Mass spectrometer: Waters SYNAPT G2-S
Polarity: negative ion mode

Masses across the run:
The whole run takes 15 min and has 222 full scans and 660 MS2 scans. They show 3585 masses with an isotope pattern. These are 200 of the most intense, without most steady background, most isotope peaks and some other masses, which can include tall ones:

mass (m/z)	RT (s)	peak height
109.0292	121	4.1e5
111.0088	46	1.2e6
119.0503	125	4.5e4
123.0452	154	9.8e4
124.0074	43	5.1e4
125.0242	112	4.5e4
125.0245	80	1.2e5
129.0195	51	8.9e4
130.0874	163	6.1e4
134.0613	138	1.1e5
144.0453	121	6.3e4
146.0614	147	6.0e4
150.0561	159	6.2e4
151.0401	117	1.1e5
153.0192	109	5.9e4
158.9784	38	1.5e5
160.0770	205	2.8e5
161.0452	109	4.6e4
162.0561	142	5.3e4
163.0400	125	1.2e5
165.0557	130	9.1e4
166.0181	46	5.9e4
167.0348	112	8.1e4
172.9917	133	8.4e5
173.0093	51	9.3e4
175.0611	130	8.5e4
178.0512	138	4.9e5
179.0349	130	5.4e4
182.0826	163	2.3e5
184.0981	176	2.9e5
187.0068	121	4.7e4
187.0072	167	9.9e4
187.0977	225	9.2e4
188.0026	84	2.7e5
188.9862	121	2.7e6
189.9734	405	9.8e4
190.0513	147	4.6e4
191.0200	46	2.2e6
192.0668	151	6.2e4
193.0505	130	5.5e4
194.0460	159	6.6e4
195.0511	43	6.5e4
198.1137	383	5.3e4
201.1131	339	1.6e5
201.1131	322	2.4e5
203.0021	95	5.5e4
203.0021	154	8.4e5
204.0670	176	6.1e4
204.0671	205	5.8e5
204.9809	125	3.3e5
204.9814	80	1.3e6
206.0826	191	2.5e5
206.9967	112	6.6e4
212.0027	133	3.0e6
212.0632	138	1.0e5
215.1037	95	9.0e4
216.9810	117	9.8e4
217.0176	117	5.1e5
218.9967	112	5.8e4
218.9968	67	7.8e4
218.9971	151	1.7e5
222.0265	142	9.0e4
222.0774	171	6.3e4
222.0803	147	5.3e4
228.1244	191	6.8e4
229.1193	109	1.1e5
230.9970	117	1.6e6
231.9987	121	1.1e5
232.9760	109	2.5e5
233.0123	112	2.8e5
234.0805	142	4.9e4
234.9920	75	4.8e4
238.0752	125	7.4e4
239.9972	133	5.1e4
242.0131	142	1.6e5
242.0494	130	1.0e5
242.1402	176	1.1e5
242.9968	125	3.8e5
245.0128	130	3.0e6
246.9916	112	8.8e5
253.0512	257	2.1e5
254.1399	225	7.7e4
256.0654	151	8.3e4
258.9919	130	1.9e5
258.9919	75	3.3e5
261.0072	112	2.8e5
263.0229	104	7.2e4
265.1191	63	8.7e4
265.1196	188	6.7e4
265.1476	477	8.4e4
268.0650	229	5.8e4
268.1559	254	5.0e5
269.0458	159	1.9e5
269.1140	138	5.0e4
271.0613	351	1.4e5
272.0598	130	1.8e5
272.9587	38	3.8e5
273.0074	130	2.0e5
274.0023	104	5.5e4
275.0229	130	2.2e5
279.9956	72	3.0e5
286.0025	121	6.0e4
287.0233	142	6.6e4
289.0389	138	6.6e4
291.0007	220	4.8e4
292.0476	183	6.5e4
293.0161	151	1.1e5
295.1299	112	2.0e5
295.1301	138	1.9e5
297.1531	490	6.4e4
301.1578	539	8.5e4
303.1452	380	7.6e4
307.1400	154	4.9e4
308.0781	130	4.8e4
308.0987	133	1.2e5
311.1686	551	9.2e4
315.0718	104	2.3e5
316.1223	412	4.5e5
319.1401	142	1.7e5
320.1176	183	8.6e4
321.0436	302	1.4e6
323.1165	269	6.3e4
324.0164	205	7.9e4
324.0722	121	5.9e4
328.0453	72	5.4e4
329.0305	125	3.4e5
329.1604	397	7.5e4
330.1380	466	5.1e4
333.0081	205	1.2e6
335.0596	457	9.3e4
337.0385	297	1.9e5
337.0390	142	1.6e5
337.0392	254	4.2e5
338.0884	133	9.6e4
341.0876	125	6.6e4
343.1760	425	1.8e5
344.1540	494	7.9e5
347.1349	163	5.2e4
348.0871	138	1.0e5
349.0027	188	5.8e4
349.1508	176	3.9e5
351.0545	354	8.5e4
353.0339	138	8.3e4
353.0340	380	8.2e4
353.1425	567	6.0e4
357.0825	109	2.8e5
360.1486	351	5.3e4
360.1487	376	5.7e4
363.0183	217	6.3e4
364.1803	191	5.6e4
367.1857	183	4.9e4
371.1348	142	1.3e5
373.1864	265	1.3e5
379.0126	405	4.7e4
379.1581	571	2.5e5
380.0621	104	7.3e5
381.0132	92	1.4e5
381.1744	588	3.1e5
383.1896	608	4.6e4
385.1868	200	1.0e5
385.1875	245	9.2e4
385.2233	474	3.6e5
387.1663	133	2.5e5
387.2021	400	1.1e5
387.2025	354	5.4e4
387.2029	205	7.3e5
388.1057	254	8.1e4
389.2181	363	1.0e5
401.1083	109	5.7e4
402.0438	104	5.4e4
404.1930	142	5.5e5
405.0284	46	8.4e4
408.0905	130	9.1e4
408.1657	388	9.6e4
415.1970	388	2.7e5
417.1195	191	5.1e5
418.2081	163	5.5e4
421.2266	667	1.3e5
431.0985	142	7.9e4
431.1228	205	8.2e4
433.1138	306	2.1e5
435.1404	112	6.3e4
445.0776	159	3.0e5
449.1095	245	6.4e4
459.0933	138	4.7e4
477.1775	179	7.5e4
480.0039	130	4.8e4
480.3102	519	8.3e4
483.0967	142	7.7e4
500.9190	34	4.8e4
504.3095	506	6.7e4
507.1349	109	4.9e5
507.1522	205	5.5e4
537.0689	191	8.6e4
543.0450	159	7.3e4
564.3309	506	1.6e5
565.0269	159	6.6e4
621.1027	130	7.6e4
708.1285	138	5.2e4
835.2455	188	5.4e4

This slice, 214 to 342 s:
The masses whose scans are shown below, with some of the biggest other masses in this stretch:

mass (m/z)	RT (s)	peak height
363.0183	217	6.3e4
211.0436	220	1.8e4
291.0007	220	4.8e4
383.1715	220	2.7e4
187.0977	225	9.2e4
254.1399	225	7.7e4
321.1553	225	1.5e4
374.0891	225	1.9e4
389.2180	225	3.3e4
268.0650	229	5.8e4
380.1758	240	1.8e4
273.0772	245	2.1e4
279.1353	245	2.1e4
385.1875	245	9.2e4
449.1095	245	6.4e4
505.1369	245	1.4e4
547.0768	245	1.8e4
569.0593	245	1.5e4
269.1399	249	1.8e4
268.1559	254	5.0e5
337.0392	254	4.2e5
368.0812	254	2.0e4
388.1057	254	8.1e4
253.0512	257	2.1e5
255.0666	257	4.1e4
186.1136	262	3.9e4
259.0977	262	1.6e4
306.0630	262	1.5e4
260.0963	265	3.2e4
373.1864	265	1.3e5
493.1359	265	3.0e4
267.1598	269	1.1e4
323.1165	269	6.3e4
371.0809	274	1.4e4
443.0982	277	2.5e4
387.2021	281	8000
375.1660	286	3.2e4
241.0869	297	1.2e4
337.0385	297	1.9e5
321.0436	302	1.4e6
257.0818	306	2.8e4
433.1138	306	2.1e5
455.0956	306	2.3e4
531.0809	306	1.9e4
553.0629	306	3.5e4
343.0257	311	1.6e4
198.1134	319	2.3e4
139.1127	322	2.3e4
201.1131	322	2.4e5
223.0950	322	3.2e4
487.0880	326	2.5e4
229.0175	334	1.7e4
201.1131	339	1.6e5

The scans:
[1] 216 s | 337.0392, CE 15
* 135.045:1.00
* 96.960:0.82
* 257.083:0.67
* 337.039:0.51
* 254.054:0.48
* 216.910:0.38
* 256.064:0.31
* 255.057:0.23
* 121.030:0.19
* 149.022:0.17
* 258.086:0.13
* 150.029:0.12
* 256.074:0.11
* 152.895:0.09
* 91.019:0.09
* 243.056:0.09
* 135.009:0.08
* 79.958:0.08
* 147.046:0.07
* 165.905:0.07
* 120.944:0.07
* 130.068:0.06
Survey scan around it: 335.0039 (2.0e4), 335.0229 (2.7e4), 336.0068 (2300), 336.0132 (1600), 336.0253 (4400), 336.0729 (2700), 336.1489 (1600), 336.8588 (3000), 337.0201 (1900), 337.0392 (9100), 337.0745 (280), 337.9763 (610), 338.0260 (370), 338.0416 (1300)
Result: Ion C15H13O7S-, likely [M-H]- of C15H14O7S; structure open. A better scan would help confirm this. (p = 0.90).
Peak assignments:
- 337.039 precursor
- 257.083 C15H13O4- loss of SO3
- 147.046 C9H7O2-
- 135.045 C8H7O2-
- 121.030 C7H5O2-
- 96.960 HO4S-

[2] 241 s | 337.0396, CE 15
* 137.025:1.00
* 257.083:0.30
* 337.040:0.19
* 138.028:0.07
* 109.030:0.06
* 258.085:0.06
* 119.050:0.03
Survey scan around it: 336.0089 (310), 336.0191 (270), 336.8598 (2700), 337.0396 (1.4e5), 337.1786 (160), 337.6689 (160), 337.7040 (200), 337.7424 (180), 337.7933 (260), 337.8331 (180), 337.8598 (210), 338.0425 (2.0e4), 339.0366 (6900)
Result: Ion C15H13O7S-, likely [M-H]- of C15H14O7S; structure open. (p = 0.83).
Peak assignments:
- 337.040 precursor
- 257.083 C15H13O4- loss of SO3
- 137.025 C7H5O3-
- 109.030 C6H5O2-

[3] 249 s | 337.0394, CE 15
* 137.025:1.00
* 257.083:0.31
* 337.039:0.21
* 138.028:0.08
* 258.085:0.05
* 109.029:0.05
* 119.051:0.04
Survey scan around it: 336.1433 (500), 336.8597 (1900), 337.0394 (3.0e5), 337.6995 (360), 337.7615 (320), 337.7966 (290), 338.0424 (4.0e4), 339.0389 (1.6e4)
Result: Ion C15H13O7S-, likely [M-H]- of C15H14O7S; structure open. (p = 0.83).
Peak assignments:
- 337.039 precursor
- 257.083 C15H13O4- loss of SO3
- 137.025 C7H5O3-
- 119.051 C8H7O-
- 109.029 C6H5O2-

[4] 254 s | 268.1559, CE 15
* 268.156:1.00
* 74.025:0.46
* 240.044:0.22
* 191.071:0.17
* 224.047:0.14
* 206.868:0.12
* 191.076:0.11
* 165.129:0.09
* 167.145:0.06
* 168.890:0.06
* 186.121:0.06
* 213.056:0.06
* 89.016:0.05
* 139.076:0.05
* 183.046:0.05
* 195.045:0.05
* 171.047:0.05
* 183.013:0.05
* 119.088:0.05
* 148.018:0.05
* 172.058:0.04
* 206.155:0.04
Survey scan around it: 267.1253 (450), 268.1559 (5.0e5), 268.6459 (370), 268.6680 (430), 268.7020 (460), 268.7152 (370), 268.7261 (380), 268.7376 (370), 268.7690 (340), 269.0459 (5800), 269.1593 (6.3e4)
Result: Not annotated.

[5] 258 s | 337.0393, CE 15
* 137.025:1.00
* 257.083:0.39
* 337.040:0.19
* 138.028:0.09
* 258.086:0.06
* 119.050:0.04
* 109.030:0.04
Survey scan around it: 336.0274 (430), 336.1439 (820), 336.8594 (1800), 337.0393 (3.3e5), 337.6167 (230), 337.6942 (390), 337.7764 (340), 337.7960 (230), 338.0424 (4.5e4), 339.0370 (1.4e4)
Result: Ion C15H13O7S-, likely [M-H]- of C15H14O7S; structure open. (p = 0.83).
Peak assignments:
- 337.040 precursor
- 257.083 C15H13O4- loss of SO3
- 137.025 C7H5O3-
- 119.050 C8H7O-

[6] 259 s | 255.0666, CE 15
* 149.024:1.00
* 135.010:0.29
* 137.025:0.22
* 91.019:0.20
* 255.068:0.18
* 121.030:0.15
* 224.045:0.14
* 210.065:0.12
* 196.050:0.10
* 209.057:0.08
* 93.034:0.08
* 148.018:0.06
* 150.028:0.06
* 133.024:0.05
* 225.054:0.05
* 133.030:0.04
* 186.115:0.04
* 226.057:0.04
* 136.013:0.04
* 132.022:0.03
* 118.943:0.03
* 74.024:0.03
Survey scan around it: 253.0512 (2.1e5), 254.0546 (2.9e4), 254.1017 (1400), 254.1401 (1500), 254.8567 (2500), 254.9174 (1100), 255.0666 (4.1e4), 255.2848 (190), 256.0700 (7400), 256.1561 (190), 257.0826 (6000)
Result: [M-H]- of C15H12O4; a weak lead is Dihydrodaidzein, O=C1c2ccc(O)cc2OCC1c1ccc(O)cc1 or something close to it. (p = 0.58).
Peak assignments:
- 255.068 precursor
- 149.024 C8H5O3-
- 137.025 C7H5O3-
- 133.030 C8H5O2-
- 121.030 C7H5O2-
- 93.034 C6H5O-
Ranked candidates for C15H12O4 [M-H]-:
- Dihydrodaidzein, O=C1c2ccc(O)cc2OCC1c1ccc(O)cc1: 0.41
- 5-hydroxy-3-(4-hydroxyphenyl)-2,3-dihydrochromen-4-one, O=C1c2c(O)cccc2OCC1c1ccc(O)cc1: 0.04
- O=C1c2ccc(O)cc2OCC1c1cccc(O)c1 (in silico): 0.03
- other: 0.52

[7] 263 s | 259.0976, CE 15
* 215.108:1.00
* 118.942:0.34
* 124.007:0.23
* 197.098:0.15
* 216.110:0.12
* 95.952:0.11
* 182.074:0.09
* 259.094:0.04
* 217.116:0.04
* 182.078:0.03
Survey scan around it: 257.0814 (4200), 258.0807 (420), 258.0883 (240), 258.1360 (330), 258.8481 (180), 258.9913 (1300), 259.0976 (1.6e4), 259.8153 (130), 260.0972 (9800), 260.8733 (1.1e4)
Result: Ion C15H15O4-, likely [M-H]- of C15H16O4; structure open. (p = 0.90).
Peak assignments:
- 215.108 C14H15O2- loss of CO2
- 197.098 C14H13O- loss of CH2O3

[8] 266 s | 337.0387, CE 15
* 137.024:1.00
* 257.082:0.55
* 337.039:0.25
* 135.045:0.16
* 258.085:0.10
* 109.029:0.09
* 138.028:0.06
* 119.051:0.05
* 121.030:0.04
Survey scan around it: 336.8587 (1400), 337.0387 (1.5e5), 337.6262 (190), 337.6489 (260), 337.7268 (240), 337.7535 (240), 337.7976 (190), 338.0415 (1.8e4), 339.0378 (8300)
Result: Ion C15H13O7S-, likely [M-H]- of C15H14O7S; structure open. (p = 0.94).
Peak assignments:
- 337.039 precursor
- 257.082 C15H13O4- loss of SO3
- 137.024 C7H5O3-
- 135.045 C8H7O2-
- 119.051 C8H7O-
- 109.029 C6H5O2-

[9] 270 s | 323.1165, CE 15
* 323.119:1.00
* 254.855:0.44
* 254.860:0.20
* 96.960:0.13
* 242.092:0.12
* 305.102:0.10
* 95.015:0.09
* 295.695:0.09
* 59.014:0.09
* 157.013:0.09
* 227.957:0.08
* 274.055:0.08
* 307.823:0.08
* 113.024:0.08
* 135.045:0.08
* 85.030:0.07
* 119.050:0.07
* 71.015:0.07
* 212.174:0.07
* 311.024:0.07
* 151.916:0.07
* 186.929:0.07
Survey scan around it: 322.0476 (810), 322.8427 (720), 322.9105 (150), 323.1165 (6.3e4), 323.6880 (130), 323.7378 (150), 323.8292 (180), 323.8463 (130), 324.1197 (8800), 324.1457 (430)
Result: Not annotated.

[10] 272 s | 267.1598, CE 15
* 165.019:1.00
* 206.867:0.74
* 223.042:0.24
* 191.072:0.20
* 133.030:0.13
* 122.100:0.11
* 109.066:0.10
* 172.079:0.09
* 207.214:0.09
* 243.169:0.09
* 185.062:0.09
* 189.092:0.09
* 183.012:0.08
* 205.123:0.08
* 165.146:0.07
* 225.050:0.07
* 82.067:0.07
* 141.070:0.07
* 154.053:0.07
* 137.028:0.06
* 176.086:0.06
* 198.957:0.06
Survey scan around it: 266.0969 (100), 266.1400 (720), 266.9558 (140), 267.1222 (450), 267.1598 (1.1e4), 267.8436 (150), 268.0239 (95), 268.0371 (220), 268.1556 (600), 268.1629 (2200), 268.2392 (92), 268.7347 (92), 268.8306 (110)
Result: Not annotated.

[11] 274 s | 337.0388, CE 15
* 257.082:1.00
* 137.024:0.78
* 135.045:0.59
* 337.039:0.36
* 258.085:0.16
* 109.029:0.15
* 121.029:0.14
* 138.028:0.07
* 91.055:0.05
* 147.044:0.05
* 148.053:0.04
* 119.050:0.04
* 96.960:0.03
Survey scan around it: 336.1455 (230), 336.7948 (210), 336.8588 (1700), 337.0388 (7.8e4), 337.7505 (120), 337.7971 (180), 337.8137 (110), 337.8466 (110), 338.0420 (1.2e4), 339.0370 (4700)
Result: Ion C15H13O7S-, likely [M-H]- of C15H14O7S; structure open. (p = 0.97).
Peak assignments:
- 337.039 precursor
- 257.082 C15H13O4- loss of SO3
- 137.024 C7H5O3-
- 135.045 C8H7O2-
- 121.029 C7H5O2-
- 109.029 C6H5O2-
- 91.055 C7H7-

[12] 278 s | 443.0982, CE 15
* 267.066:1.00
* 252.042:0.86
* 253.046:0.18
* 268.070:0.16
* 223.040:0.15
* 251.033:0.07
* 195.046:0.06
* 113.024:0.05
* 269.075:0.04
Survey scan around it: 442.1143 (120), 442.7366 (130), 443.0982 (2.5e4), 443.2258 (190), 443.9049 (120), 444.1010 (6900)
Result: Ion C22H19O10-, likely [M-H]- of C22H20O10; structure open. (p = 0.95). Likely class: Isoflavonoids.
Peak assignments:
- 267.066 C16H11O4-
- 195.046 C13H7O2-
- 113.024 C5H5O3-
Ranked candidates for C22H20O10 [M-H]-:
- Formononetin 7-O-glucuronide, COc1ccc(-c2coc3cc(OC4OC(C(=O)O)C(O)C(O)C4O)ccc3c2=O)cc1: 0.46
- other: 0.54

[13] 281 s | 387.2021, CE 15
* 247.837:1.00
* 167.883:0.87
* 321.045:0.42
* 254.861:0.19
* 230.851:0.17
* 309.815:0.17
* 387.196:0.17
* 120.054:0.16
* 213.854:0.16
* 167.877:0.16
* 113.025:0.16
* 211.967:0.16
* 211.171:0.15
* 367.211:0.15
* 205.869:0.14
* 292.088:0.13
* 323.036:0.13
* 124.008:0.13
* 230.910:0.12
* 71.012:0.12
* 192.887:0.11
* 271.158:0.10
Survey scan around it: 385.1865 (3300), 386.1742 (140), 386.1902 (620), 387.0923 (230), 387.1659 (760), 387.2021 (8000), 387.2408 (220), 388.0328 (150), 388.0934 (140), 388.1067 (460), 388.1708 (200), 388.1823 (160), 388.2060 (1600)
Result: Neutral losses: C6H8O6 to 211.171.

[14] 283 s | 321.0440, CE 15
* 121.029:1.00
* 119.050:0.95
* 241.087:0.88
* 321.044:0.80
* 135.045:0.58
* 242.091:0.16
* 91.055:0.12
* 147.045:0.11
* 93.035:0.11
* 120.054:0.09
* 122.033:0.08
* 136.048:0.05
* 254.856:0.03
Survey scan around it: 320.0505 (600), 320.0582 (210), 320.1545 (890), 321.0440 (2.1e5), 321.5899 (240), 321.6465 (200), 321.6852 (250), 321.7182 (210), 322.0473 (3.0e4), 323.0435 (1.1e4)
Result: [M-H]- of C15H14O6S; a weak lead is O=S(=O)(O)Oc1ccc(C2COc3cc(O)ccc3C2)cc1 or something close to it. (p = 0.51).
Peak assignments:
- 321.044 precursor
- 241.087 C15H13O3- loss of SO3
- 147.045 C9H7O2-
- 135.045 C8H7O2-
- 121.029 C7H5O2-
- 119.050 C8H7O-
- 93.035 C6H5O-
- 91.055 C7H7-
Ranked candidates for C15H14O6S [M-H]-:
- O=S(=O)(O)Oc1ccc(C2COc3cc(O)ccc3C2)cc1: 0.13
- O=S(=O)(O)Oc1ccc2c(c1)OC(c1ccc(O)cc1)CC2 (in silico): 0.05
- O=S(=O)(O)Oc1ccc(C2CCc3ccc(O)cc3O2)cc1 (in silico): 0.04
- other: 0.78

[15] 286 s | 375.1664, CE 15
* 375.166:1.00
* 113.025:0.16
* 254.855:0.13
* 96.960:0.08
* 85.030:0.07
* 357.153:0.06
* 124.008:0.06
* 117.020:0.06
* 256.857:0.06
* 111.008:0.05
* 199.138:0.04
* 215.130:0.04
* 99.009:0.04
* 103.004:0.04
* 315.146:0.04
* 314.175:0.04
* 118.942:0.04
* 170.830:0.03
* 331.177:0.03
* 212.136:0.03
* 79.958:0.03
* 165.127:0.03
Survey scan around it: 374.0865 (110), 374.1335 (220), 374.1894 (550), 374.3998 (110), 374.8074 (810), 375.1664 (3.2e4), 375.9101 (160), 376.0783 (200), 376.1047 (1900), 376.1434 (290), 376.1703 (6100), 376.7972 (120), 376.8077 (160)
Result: Tentative composition C17H27O9-.

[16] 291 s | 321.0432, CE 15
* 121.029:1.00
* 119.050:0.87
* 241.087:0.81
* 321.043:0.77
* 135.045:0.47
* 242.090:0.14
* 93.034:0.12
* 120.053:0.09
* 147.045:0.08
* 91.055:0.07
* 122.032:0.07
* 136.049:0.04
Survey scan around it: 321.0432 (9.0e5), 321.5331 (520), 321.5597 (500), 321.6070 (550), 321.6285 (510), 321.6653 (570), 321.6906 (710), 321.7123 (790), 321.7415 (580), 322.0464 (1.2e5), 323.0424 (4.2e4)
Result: [M-H]- of C15H14O6S; a weak lead is O=S(=O)(O)Oc1ccc(C2COc3cc(O)ccc3C2)cc1 or something close to it. (p = 0.51).
Peak assignments:
- 321.043 precursor
- 241.087 C15H13O3- loss of SO3
- 147.045 C9H7O2-
- 135.045 C8H7O2-
- 121.029 C7H5O2-
- 119.050 C8H7O-
- 93.034 C6H5O-
- 91.055 C7H7-
Ranked candidates for C15H14O6S [M-H]-:
- O=S(=O)(O)Oc1ccc(C2COc3cc(O)ccc3C2)cc1: 0.13
- O=S(=O)(O)Oc1ccc2c(c1)OC(c1ccc(O)cc1)CC2 (in silico): 0.05
- O=S(=O)(O)Oc1ccc(C2CCc3ccc(O)cc3O2)cc1 (in silico): 0.04
- other: 0.78

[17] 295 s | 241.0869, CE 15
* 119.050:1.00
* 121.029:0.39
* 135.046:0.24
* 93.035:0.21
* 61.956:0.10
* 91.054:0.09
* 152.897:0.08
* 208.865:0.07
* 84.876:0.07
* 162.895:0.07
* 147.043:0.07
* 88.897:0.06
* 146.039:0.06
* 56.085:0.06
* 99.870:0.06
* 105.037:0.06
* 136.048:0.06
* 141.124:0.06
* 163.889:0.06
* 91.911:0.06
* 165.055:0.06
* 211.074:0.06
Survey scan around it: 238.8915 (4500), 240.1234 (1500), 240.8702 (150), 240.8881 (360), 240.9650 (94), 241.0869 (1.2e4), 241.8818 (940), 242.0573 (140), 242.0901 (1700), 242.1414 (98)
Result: Elutes with scan 14, which has this ion among its fragments, so it may be a piece broken off in the ion source. Going by this scan only: Ion formula C15H13O3-; adduct and structure open. (p = 0.99).
Peak assignments:
- 165.055 C9H9O3- loss of C6H4
- 135.046 C8H7O2-
- 121.029 C7H5O2-
- 119.050 C8H7O-
- 93.035 C6H5O-
- 91.054 C7H7-

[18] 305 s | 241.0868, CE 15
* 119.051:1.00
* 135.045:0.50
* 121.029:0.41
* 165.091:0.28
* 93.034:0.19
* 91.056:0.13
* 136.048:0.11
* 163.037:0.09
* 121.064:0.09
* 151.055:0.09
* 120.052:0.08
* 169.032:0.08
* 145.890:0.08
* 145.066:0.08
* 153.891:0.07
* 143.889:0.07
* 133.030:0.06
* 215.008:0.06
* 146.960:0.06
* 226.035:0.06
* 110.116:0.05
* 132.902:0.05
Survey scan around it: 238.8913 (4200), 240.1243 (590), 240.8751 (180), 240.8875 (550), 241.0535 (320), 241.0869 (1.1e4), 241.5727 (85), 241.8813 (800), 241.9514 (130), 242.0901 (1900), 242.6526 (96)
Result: This mass peaks at the same time as that of scan 14, which has this ion among its fragments, so it may be a piece formed before the scan. Without that clue: Ion formula C15H13O3-; adduct and structure open. (p = 0.99).
Peak assignments:
- 151.055 C12H7- loss of C3H6O3
- 145.066 C10H9O- loss of C5H4O2
- 135.045 C8H7O2-
- 133.030 C8H5O2-
- 121.029 C7H5O2-
- 119.051 C8H7O-
- 93.034 C6H5O-
- 91.056 C7H7-

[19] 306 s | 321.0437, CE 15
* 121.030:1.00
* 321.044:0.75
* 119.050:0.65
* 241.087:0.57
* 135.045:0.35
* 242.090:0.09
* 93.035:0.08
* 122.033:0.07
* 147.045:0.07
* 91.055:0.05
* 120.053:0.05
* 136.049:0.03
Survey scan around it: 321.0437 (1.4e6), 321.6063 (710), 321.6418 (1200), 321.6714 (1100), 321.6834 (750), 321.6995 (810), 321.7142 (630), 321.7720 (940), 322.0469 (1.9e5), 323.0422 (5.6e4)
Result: [M-H]- of C15H14O6S; a weak lead is O=S(=O)(O)Oc1ccc(C2COc3cc(O)ccc3C2)cc1 or something close to it. (p = 0.52).
Peak assignments:
- 321.044 precursor
- 241.087 C15H13O3- loss of SO3
- 147.045 C9H7O2-
- 135.045 C8H7O2-
- 121.030 C7H5O2-
- 119.050 C8H7O-
- 93.035 C6H5O-
- 91.055 C7H7-
Ranked candidates for C15H14O6S [M-H]-:
- O=S(=O)(O)Oc1ccc(C2COc3cc(O)ccc3C2)cc1: 0.29
- O=S(=O)(O)Oc1ccc(C2CCc3ccc(O)cc3O2)cc1 (in silico): 0.03
- other: 0.68

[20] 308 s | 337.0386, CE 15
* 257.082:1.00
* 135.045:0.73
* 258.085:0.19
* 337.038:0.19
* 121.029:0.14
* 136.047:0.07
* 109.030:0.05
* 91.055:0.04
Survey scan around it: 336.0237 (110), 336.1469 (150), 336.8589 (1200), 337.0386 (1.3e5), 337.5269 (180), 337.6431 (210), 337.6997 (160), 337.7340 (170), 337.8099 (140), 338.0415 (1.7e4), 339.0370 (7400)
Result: Ion C15H13O7S-, likely [M-H]- of C15H14O7S; structure open. (p = 0.96).
Peak assignments:
- 337.038 precursor
- 257.082 C15H13O4- loss of SO3
- 135.045 C8H7O2-
- 121.029 C7H5O2-
- 109.030 C6H5O2-

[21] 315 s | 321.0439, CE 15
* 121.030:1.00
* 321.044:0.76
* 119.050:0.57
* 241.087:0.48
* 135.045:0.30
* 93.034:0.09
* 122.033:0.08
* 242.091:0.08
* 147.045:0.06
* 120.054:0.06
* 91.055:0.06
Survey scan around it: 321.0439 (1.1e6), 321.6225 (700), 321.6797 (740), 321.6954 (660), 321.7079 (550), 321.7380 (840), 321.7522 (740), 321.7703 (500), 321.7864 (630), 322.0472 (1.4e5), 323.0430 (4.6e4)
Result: [M-H]- of C15H14O6S; a weak lead is O=S(=O)(O)Oc1ccc(C2COc3cc(O)ccc3C2)cc1 or something close to it. (p = 0.52).
Peak assignments:
- 321.044 precursor
- 241.087 C15H13O3- loss of SO3
- 147.045 C9H7O2-
- 135.045 C8H7O2-
- 121.030 C7H5O2-
- 119.050 C8H7O-
- 93.034 C6H5O-
- 91.055 C7H7-
Ranked candidates for C15H14O6S [M-H]-:
- O=S(=O)(O)Oc1ccc(C2COc3cc(O)ccc3C2)cc1: 0.29
- O=S(=O)(O)Oc1ccc(C2CCc3ccc(O)cc3O2)cc1 (in silico): 0.03
- other: 0.68

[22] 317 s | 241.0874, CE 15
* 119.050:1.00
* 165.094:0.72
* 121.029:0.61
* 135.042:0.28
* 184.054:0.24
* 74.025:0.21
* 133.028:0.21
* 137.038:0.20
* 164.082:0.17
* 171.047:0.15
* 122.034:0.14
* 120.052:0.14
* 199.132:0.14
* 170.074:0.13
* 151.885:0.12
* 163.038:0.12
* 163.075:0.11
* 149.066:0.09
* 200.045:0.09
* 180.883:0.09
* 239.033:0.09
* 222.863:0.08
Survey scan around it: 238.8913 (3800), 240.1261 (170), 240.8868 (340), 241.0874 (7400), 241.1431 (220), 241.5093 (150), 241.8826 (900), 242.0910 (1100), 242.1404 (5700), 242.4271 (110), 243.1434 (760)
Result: This mass peaks at the same time as that of scan 14, which has this ion among its fragments, so it may be a piece broken off in the ion source. From this scan alone: [M-H]- of C15H14O3; a weak lead is Equol, Oc1ccc(C2COc3cc(O)ccc3C2)cc1 or something close to it. Much of the strong signal is not assigned to this ion.

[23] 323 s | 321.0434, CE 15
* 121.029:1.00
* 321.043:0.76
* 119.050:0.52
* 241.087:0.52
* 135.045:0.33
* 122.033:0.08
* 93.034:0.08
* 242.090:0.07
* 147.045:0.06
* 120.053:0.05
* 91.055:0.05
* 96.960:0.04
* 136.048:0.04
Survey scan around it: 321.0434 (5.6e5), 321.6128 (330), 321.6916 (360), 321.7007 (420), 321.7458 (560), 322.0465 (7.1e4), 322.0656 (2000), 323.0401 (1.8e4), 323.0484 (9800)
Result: [M-H]- of C15H14O6S; a weak lead is O=S(=O)(O)Oc1ccc(C2COc3cc(O)ccc3C2)cc1 or something close to it. (p = 0.52).
Peak assignments:
- 321.043 precursor
- 241.087 C15H13O3- loss of SO3
- 147.045 C9H7O2-
- 135.045 C8H7O2-
- 121.029 C7H5O2-
- 119.050 C8H7O-
- 96.960 HO4S-
- 93.034 C6H5O-
- 91.055 C7H7-
Ranked candidates for C15H14O6S [M-H]-:
- O=S(=O)(O)Oc1ccc(C2COc3cc(O)ccc3C2)cc1: 0.29
- O=S(=O)(O)Oc1ccc(C2CCc3ccc(O)cc3O2)cc1 (in silico): 0.03
- other: 0.68

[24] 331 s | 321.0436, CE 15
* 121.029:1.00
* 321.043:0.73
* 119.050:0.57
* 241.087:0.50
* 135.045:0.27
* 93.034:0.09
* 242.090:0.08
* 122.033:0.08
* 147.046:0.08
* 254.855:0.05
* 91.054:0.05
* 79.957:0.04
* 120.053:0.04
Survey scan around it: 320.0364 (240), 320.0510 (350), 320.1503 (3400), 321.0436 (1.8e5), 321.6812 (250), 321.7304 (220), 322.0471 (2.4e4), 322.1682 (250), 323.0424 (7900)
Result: [M-H]- of C15H14O6S; a weak lead is O=S(=O)(O)Oc1ccc(C2COc3cc(O)ccc3C2)cc1 or something close to it. (p = 0.52).
Peak assignments:
- 321.043 precursor
- 241.087 C15H13O3- loss of SO3
- 147.046 C9H7O2-
- 135.045 C8H7O2-
- 121.029 C7H5O2-
- 119.050 C8H7O-
- 93.034 C6H5O-
- 91.054 C7H7-
Ranked candidates for C15H14O6S [M-H]-:
- O=S(=O)(O)Oc1ccc(C2COc3cc(O)ccc3C2)cc1: 0.29
- O=S(=O)(O)Oc1ccc(C2CCc3ccc(O)cc3O2)cc1 (in silico): 0.03
- other: 0.68

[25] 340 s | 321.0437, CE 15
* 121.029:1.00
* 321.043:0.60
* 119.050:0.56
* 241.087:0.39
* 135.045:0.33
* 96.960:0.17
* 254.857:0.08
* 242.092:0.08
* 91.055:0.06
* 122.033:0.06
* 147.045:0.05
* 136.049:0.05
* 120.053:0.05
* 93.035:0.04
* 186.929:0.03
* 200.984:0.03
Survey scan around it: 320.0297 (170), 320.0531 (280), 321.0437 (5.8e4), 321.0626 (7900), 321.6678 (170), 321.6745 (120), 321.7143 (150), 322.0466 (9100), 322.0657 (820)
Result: [M-H]- of C15H14O6S; a weak lead is O=S(=O)(O)Oc1ccc(C2COc3cc(O)ccc3C2)cc1 or something close to it. (p = 0.51).
Peak assignments:
- 321.043 precursor
- 241.087 C15H13O3- loss of SO3
- 147.045 C9H7O2-
- 135.045 C8H7O2-
- 121.029 C7H5O2-
- 119.050 C8H7O-
- 96.960 HO4S-
- 93.035 C6H5O-
- 91.055 C7H7-
Ranked candidates for C15H14O6S [M-H]-:
- O=S(=O)(O)Oc1ccc(C2COc3cc(O)ccc3C2)cc1: 0.13
- O=S(=O)(O)Oc1ccc2c(c1)OC(c1ccc(O)cc1)CC2 (in silico): 0.05
- O=S(=O)(O)Oc1ccc(C2CCc3ccc(O)cc3O2)cc1 (in silico): 0.04
- other: 0.78

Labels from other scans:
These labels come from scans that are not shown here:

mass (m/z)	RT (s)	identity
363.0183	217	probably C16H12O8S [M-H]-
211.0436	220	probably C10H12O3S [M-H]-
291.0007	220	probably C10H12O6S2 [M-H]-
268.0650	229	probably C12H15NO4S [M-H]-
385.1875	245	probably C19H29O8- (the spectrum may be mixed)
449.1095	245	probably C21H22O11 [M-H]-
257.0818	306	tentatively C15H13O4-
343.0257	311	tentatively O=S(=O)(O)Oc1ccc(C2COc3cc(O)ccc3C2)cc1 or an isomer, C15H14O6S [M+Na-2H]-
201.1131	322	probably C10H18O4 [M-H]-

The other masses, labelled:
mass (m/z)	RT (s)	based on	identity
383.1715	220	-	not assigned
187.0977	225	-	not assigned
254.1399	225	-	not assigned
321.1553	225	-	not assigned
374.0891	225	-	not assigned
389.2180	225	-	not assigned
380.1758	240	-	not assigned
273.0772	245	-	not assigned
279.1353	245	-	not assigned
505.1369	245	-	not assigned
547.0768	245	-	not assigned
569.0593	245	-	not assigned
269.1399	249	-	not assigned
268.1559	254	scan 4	not assigned
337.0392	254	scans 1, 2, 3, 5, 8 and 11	probably C15H14O7S [M-H]-
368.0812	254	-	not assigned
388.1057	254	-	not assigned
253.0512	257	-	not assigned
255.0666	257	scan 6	tentatively Dihydrodaidzein or an isomer, C15H12O4 [M-H]-
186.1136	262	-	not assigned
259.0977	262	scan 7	probably C15H16O4 [M-H]-
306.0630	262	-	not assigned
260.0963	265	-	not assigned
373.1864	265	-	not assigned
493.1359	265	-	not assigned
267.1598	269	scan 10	not assigned
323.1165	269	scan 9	not assigned
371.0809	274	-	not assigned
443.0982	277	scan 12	probably C22H20O10 [M-H]-
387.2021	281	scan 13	not assigned
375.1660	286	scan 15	tentatively C17H27O9-
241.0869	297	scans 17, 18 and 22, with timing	tentatively Equol or an isomer, C15H14O3 [M-H]- (the spectrum may be mixed), though it may just be an in-source fragment of the molecule that gives 321.0436 (tentatively O=S(=O)(O)Oc1ccc(C2COc3cc(O)ccc3C2)cc1 or an isomer)
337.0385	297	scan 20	probably C15H14O7S [M-H]-
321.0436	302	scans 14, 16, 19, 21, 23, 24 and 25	tentatively O=S(=O)(O)Oc1ccc(C2COc3cc(O)ccc3C2)cc1 or an isomer, C15H14O6S [M-H]-
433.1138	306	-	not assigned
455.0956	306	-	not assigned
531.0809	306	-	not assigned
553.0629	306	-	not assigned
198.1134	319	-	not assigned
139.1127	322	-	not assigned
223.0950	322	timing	probably [M+Na-2H]- of the molecule that gives 201.1131 (C10H18O4)
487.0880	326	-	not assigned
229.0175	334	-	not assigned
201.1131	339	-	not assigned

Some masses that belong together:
- At 322 s, 2 masses probably come from one molecule, C10H18O4: 201.1131 [M-H]- and 223.0950 [M+Na-2H]-.